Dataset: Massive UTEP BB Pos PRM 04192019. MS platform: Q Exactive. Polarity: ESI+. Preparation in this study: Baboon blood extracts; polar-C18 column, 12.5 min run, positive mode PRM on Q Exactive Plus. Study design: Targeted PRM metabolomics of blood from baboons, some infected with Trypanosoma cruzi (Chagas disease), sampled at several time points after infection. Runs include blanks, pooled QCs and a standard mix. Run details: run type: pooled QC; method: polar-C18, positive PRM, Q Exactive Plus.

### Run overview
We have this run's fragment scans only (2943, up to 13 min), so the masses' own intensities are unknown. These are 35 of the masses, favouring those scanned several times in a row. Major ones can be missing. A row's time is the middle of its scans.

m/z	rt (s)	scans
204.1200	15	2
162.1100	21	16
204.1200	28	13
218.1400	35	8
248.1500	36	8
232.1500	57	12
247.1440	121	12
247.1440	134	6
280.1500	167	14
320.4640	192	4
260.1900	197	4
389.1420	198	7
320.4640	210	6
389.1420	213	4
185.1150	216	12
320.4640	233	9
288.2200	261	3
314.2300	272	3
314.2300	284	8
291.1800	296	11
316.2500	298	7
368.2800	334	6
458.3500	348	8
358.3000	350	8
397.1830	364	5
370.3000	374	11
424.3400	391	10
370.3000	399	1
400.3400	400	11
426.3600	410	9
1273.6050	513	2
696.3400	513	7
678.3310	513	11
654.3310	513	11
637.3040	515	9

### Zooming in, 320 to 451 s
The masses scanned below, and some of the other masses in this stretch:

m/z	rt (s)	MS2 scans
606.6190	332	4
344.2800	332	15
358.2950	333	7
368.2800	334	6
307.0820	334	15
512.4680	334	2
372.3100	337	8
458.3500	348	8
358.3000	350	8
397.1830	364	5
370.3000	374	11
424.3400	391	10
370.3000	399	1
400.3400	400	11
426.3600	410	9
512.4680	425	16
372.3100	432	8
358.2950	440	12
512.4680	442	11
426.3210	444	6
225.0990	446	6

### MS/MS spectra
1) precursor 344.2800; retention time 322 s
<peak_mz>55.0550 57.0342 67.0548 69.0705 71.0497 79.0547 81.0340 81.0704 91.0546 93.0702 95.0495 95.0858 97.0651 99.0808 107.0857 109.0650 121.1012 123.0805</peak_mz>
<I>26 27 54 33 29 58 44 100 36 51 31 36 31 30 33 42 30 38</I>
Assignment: Ion formula probably C19H38NO4+.
Peak assignments:
- m/z 123.0805 C8H11O+
- m/z 121.1012 C9H13+
- m/z 109.0650 C7H9O+
- m/z 107.0857 C8H11+
- m/z 99.0808 C6H11O+
- m/z 97.0651 C6H9O+
- m/z 95.0858 C7H11+
- m/z 95.0495 C6H7O+
- m/z 93.0702 C7H9+
- m/z 91.0546 C7H7+
- m/z 81.0704 C6H9+
- m/z 81.0340 C5H5O+
- m/z 79.0547 C6H7+
- m/z 71.0497 C4H7O+
- m/z 69.0705 C5H9+
- m/z 67.0548 C5H7+
- m/z 57.0342 C3H5O+
- m/z 55.0550 C4H7+

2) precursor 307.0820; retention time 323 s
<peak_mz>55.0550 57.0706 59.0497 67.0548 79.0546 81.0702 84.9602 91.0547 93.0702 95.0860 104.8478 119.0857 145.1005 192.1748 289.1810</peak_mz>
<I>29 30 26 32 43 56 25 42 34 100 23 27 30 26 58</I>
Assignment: Ion formula probably C16H11N4O3+. This spectrum alone may not be enough to confirm it.

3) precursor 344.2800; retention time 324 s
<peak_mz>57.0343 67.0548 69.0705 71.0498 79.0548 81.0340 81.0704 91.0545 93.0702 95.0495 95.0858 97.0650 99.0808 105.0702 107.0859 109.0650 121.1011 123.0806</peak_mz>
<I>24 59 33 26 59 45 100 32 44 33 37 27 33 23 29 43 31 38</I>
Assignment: Ion formula probably C19H38NO4+.
Peak assignments:
- m/z 123.0806 C8H11O+
- m/z 121.1011 C9H13+
- m/z 109.0650 C7H9O+
- m/z 107.0859 C8H11+
- m/z 105.0702 C8H9+
- m/z 99.0808 C6H11O+
- m/z 97.0650 C6H9O+
- m/z 95.0858 C7H11+
- m/z 95.0495 C6H7O+
- m/z 93.0702 C7H9+
- m/z 91.0545 C7H7+
- m/z 81.0704 C6H9+
- m/z 81.0340 C5H5O+
- m/z 79.0548 C6H7+
- m/z 71.0498 C4H7O+
- m/z 69.0705 C5H9+
- m/z 67.0548 C5H7+
- m/z 57.0343 C3H5O+

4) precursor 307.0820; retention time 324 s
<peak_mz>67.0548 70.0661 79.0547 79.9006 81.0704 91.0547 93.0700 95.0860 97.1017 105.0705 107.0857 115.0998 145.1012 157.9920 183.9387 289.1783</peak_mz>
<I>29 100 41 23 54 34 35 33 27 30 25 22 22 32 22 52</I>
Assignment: Ion formula probably C16H11N4O3+. This spectrum alone may not be enough to confirm it.

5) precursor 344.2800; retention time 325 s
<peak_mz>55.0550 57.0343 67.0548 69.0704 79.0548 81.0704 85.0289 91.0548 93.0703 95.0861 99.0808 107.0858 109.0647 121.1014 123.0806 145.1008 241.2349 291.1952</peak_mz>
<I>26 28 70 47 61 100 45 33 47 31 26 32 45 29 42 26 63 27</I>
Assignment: Ion formula probably C19H38NO4+.
Peak assignments:
- m/z 145.1008 C11H13+
- m/z 123.0806 C8H11O+
- m/z 121.1014 C9H13+
- m/z 109.0647 C7H9O+
- m/z 107.0858 C8H11+
- m/z 99.0808 C6H11O+
- m/z 95.0861 C7H11+
- m/z 93.0703 C7H9+
- m/z 91.0548 C7H7+
- m/z 85.0289 C4H5O2+
- m/z 81.0704 C6H9+
- m/z 79.0548 C6H7+
- m/z 69.0704 C5H9+
- m/z 67.0548 C5H7+
- m/z 57.0343 C3H5O+
- m/z 55.0550 C4H7+

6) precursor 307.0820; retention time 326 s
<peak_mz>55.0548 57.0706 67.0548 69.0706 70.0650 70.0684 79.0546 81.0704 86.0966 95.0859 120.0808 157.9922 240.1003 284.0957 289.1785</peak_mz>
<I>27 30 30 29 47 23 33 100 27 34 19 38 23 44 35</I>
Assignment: Small ions: 95.0859 C7H11+, 86.0966 C5H12N+, 81.0704 C6H9+, 79.0546 C6H7+, 70.0650 C4H8N+, 69.0706 C5H9+, 67.0548 C5H7+, 57.0706 C4H9+, 55.0548 C4H7+. Often a marker: 86.0966 (leucine or isoleucine immonium), 70.0650 (proline immonium); isomers are possible.

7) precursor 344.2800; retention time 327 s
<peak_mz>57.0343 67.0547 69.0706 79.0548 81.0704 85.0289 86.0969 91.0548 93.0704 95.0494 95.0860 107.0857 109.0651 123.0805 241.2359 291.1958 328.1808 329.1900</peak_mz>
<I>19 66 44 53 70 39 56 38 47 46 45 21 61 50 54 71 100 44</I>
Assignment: Ion formula probably C19H38NO4+.
Peak assignments:
- m/z 123.0805 C8H11O+
- m/z 109.0651 C7H9O+
- m/z 107.0857 C8H11+
- m/z 95.0860 C7H11+
- m/z 95.0494 C6H7O+
- m/z 93.0704 C7H9+
- m/z 91.0548 C7H7+
- m/z 86.0969 C5H12N+
- m/z 85.0289 C4H5O2+
- m/z 81.0704 C6H9+
- m/z 79.0548 C6H7+
- m/z 69.0706 C5H9+
- m/z 67.0547 C5H7+
- m/z 57.0343 C3H5O+

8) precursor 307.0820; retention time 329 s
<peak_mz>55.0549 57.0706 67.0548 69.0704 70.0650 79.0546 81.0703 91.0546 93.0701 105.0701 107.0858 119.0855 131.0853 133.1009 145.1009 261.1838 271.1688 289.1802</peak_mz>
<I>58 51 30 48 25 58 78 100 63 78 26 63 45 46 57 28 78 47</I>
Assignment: Small ions: 107.0858 C8H11+, 105.0701 C8H9+, 93.0701 C7H9+, 91.0546 C7H7+, 81.0703 C6H9+, 79.0546 C6H7+, 70.0650 C4H8N+, 69.0704 C5H9+, 67.0548 C5H7+, 57.0706 C4H9+, 55.0549 C4H7+. Often a marker: 91.0546 (benzyl or tropylium), 70.0650 (proline immonium); isomers are possible.

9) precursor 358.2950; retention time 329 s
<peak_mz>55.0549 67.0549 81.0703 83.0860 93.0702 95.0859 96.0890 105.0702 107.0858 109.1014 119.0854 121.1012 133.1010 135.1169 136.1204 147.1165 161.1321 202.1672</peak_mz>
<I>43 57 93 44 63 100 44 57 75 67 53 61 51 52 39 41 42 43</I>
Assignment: Ion formula probably C20H40NO4+. A better scan would help confirm this.
Peak assignments:
- m/z 161.1321 C12H17+
- m/z 147.1165 C11H15+
- m/z 135.1169 C10H15+
- m/z 133.1010 C10H13+
- m/z 121.1012 C9H13+
- m/z 119.0854 C9H11+
- m/z 109.1014 C8H13+
- m/z 107.0858 C8H11+
- m/z 105.0702 C8H9+
- m/z 95.0859 C7H11+
- m/z 93.0702 C7H9+
- m/z 83.0860 C6H11+
- m/z 81.0703 C6H9+
- m/z 67.0549 C5H7+
- m/z 55.0549 C4H7+

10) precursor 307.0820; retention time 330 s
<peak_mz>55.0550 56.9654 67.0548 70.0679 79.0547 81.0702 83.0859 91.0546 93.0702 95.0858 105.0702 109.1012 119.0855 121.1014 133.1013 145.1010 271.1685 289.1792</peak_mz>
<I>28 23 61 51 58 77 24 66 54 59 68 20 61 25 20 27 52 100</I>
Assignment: Small ions: 133.1013 C10H13+, 121.1014 C9H13+, 105.0702 C8H9+, 95.0858 C7H11+, 93.0702 C7H9+, 91.0546 C7H7+, 83.0859 C6H11+, 81.0702 C6H9+, 79.0547 C6H7+, 67.0548 C5H7+, 55.0550 C4H7+. Often a marker: 91.0546 (benzyl or tropylium); isomers are possible.

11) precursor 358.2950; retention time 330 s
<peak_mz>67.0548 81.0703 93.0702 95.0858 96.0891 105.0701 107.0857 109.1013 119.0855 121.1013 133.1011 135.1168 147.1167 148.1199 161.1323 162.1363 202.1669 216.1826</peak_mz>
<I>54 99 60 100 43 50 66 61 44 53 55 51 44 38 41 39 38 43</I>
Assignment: Ion formula probably C20H40NO4+. A better scan would help confirm this.
Peak assignments:
- m/z 161.1323 C12H17+
- m/z 147.1167 C11H15+
- m/z 135.1168 C10H15+
- m/z 133.1011 C10H13+
- m/z 121.1013 C9H13+
- m/z 119.0855 C9H11+
- m/z 109.1013 C8H13+
- m/z 107.0857 C8H11+
- m/z 105.0701 C8H9+
- m/z 95.0858 C7H11+
- m/z 93.0702 C7H9+
- m/z 81.0703 C6H9+
- m/z 67.0548 C5H7+

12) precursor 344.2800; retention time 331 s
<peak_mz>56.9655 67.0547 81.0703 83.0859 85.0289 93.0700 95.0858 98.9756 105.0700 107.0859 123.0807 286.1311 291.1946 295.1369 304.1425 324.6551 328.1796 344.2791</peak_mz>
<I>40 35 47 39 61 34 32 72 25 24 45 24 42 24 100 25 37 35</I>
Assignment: Composition C19H38NO4+; not identified further.
Peak assignments:
- m/z 344.2791 C19H38NO4+ (precursor)
- m/z 123.0807 C8H11O+
- m/z 107.0859 C8H11+
- m/z 105.0700 C8H9+
- m/z 95.0858 C7H11+
- m/z 93.0700 C7H9+
- m/z 85.0289 C4H5O2+
- m/z 83.0859 C6H11+
- m/z 81.0703 C6H9+
- m/z 67.0547 C5H7+

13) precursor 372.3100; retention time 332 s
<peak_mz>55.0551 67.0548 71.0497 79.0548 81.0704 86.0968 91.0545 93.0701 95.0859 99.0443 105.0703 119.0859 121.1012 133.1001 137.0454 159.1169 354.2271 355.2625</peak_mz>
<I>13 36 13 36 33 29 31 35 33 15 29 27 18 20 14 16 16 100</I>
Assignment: Ion formula probably C21H42NO4+.
Peak assignments:
- m/z 159.1169 C12H15+
- m/z 133.1001 C10H13+
- m/z 121.1012 C9H13+
- m/z 119.0859 C9H11+
- m/z 105.0703 C8H9+
- m/z 99.0443 C5H7O2+
- m/z 95.0859 C7H11+
- m/z 93.0701 C7H9+
- m/z 91.0545 C7H7+
- m/z 86.0968 C5H12N+
- m/z 81.0704 C6H9+
- m/z 79.0548 C6H7+
- m/z 71.0497 C4H7O+
- m/z 67.0548 C5H7+
- m/z 55.0551 C4H7+

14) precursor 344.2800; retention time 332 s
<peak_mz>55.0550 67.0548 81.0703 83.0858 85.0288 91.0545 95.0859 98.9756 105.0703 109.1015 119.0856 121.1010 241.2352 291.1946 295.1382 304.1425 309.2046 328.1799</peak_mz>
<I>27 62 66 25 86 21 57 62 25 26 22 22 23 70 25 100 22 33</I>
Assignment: Composition C19H38NO4+; not identified further.
Peak assignments:
- m/z 121.1010 C9H13+
- m/z 119.0856 C9H11+
- m/z 109.1015 C8H13+
- m/z 105.0703 C8H9+
- m/z 95.0859 C7H11+
- m/z 91.0545 C7H7+
- m/z 85.0288 C4H5O2+
- m/z 83.0858 C6H11+
- m/z 81.0703 C6H9+
- m/z 67.0548 C5H7+
- m/z 55.0550 C4H7+

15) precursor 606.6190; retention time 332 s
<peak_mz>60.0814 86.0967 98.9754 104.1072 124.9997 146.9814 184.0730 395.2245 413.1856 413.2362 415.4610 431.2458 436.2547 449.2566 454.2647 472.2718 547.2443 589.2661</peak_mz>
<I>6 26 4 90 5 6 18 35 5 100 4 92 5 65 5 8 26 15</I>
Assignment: Small ions: 104.1072 C5H14NO+, 86.0967 C5H12N+, 60.0814 C3H10N+. Often a marker: 104.1072 (choline); isomers are possible.

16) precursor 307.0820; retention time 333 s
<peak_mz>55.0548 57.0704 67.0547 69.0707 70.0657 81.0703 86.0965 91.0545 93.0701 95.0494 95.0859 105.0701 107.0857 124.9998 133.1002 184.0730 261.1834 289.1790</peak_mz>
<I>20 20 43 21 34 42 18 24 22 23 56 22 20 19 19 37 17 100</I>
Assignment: Small ions: 107.0857 C8H11+, 105.0701 C8H9+, 95.0859 C7H11+, 93.0701 C7H9+, 91.0545 C7H7+, 86.0965 C5H12N+, 81.0703 C6H9+, 70.0657 C4H8N+, 69.0707 C5H9+, 67.0547 C5H7+, 57.0704 C4H9+, 55.0548 C4H7+. Often a marker: 91.0545 (benzyl or tropylium), 70.0657 (proline immonium); isomers are possible.

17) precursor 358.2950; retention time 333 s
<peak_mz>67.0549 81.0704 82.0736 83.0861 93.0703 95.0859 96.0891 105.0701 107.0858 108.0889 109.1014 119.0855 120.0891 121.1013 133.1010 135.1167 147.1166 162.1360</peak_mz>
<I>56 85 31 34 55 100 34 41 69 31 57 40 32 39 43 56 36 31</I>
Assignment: Ion formula probably C20H40NO4+. A better scan would help confirm this.
Peak assignments:
- m/z 147.1166 C11H15+
- m/z 135.1167 C10H15+
- m/z 133.1010 C10H13+
- m/z 121.1013 C9H13+
- m/z 119.0855 C9H11+
- m/z 109.1014 C8H13+
- m/z 107.0858 C8H11+
- m/z 105.0701 C8H9+
- m/z 95.0859 C7H11+
- m/z 93.0703 C7H9+
- m/z 83.0861 C6H11+
- m/z 81.0704 C6H9+
- m/z 67.0549 C5H7+

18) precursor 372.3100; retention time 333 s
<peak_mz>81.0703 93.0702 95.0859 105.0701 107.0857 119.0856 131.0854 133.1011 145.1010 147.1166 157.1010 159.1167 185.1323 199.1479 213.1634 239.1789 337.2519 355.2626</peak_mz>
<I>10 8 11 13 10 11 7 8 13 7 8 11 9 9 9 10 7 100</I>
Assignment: Ion formula probably C21H42NO4+. A better scan would help confirm this. Much of the strong signal is not assigned to this ion.

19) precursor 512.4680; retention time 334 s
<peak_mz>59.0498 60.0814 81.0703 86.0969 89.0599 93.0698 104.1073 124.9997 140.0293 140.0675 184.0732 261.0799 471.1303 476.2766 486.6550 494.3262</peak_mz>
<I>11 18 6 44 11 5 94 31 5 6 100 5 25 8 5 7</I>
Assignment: Small ions: 104.1073 C5H14NO+, 89.0599 C4H9O2+, 86.0969 C5H12N+, 81.0703 C6H9+, 60.0814 C3H10N+, 59.0498 C3H7O+. Often a marker: 104.1073 (choline); isomers are possible.

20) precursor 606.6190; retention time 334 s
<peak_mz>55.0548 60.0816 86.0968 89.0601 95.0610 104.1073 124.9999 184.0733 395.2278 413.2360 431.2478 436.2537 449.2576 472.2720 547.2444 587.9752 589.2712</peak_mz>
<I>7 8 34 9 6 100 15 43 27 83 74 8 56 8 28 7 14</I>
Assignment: Small ions: 104.1073 C5H14NO+, 95.0610 C5H7N2+, 89.0601 C4H9O2+, 86.0968 C5H12N+, 60.0816 C3H10N+, 55.0548 C4H7+. Often a marker: 104.1073 (choline); isomers are possible.

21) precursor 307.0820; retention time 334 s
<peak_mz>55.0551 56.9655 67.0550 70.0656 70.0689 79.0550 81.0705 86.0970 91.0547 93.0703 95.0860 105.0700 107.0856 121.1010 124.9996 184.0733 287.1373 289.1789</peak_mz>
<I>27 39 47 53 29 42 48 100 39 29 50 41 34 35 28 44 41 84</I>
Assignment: Small ions: 107.0856 C8H11+, 105.0700 C8H9+, 95.0860 C7H11+, 93.0703 C7H9+, 91.0547 C7H7+, 86.0970 C5H12N+, 81.0705 C6H9+, 79.0550 C6H7+, 70.0656 C4H8N+, 67.0550 C5H7+, 55.0551 C4H7+. Often a marker: 91.0547 (benzyl or tropylium), 70.0656 (proline immonium); isomers are possible.

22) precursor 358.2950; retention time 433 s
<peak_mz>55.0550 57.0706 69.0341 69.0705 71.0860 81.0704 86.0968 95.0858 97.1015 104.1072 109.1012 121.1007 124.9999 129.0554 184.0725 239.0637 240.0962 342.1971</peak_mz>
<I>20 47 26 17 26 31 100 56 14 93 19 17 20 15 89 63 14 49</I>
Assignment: Small ions: 104.1072 C5H14NO+, 97.1015 C7H13+, 95.0858 C7H11+, 86.0968 C5H12N+, 81.0704 C6H9+, 71.0860 C5H11+, 69.0705 C5H9+, 57.0706 C4H9+, 55.0550 C4H7+. Often a marker: 104.1072 (choline); isomers are possible.

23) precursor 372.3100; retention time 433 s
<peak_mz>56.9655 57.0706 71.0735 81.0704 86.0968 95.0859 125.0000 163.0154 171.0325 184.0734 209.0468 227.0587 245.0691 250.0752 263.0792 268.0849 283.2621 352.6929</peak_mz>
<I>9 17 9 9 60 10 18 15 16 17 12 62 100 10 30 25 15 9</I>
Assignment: Composition C21H42NO4+; not identified further. A better scan would help confirm this. Much of the strong signal is not assigned to this ion.

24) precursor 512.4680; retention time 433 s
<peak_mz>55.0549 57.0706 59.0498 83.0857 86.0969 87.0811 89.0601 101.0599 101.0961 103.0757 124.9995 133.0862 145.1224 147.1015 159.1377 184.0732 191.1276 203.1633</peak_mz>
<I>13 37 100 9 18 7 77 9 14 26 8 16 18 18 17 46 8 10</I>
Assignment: Small ions: 89.0601 C4H9O2+, 86.0969 C5H12N+, 83.0857 C6H11+, 59.0498 C3H7O+, 57.0706 C4H9+, 55.0549 C4H7+. Often a marker: 89.0601 (polyethylene glycol unit); isomers are possible.

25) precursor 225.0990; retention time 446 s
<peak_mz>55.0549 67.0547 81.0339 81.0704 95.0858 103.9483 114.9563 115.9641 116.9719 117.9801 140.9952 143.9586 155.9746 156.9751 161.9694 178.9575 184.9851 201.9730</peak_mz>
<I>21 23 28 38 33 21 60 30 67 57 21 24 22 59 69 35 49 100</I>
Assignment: Reads as inorganic or metal-containing ion. A better scan would help confirm this.

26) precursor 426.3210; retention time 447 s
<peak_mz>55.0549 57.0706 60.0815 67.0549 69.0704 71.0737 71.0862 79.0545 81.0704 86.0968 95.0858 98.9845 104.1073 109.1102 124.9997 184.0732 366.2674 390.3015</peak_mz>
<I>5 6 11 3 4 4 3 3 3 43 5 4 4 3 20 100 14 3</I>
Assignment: Small ions: 95.0858 C7H11+, 86.0968 C5H12N+, 60.0815 C3H10N+, 57.0706 C4H9+.

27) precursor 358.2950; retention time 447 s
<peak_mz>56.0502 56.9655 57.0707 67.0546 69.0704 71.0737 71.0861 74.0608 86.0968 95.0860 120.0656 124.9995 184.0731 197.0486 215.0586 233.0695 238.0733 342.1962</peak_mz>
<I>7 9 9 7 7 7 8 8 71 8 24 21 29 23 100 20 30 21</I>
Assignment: Ion formula probably C20H40NO4+. A better scan would help confirm this.

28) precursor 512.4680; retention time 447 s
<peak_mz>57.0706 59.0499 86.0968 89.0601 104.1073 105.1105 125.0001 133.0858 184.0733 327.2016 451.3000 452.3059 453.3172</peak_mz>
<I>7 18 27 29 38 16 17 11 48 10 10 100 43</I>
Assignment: Small ions: 104.1073 C5H14NO+, 89.0601 C4H9O2+, 86.0968 C5H12N+, 59.0499 C3H7O+, 57.0706 C4H9+. Often a marker: 104.1073 (choline), 89.0601 (polyethylene glycol unit); isomers are possible.

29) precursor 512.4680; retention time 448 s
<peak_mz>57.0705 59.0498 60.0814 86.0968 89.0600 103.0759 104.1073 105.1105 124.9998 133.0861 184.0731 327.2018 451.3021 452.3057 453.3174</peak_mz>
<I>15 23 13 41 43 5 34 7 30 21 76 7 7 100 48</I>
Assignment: Small ions: 104.1073 C5H14NO+, 89.0600 C4H9O2+, 86.0968 C5H12N+, 60.0814 C3H10N+, 59.0498 C3H7O+, 57.0705 C4H9+. Often a marker: 104.1073 (choline), 89.0600 (polyethylene glycol unit); isomers are possible.

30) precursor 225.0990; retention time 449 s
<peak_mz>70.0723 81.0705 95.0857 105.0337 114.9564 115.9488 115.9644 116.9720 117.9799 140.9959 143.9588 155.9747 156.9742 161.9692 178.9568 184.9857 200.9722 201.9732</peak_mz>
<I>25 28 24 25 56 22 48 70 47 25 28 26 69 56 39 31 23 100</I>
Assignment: Reads as inorganic or metal-containing ion. A better scan would help confirm this.

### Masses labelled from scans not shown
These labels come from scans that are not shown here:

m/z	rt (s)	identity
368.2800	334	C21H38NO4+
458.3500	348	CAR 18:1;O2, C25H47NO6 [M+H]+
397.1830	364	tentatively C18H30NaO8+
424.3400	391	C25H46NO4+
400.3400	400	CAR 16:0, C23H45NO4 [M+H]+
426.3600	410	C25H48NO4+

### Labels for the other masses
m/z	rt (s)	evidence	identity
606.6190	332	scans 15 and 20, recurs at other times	unknown (perhaps background, or a peak's tail)
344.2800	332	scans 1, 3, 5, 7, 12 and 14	tentatively C19H38NO4+
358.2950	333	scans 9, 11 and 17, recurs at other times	tentatively C20H40NO4+ (perhaps background, or a peak's tail)
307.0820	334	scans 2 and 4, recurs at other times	tentatively C16H11N4O3+ (perhaps background, or a peak's tail)
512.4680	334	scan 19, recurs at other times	unknown (perhaps background, or a peak's tail)
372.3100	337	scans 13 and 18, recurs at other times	tentatively C21H42NO4+ (perhaps background, or a peak's tail)
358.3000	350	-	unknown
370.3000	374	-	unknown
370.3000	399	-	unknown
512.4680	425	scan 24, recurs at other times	unknown (perhaps background, or a peak's tail)
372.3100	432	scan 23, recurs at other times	probably C21H42NO4+ (the spectrum may be mixed) (perhaps background, or a peak's tail)
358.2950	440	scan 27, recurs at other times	tentatively C20H40NO4+ (perhaps background, or a peak's tail)
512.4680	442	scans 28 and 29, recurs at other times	unknown (perhaps background, or a peak's tail)
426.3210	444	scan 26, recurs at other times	unknown (perhaps background, or a peak's tail)
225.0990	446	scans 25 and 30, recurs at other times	probably an inorganic or metal-containing ion (perhaps background, or a peak's tail)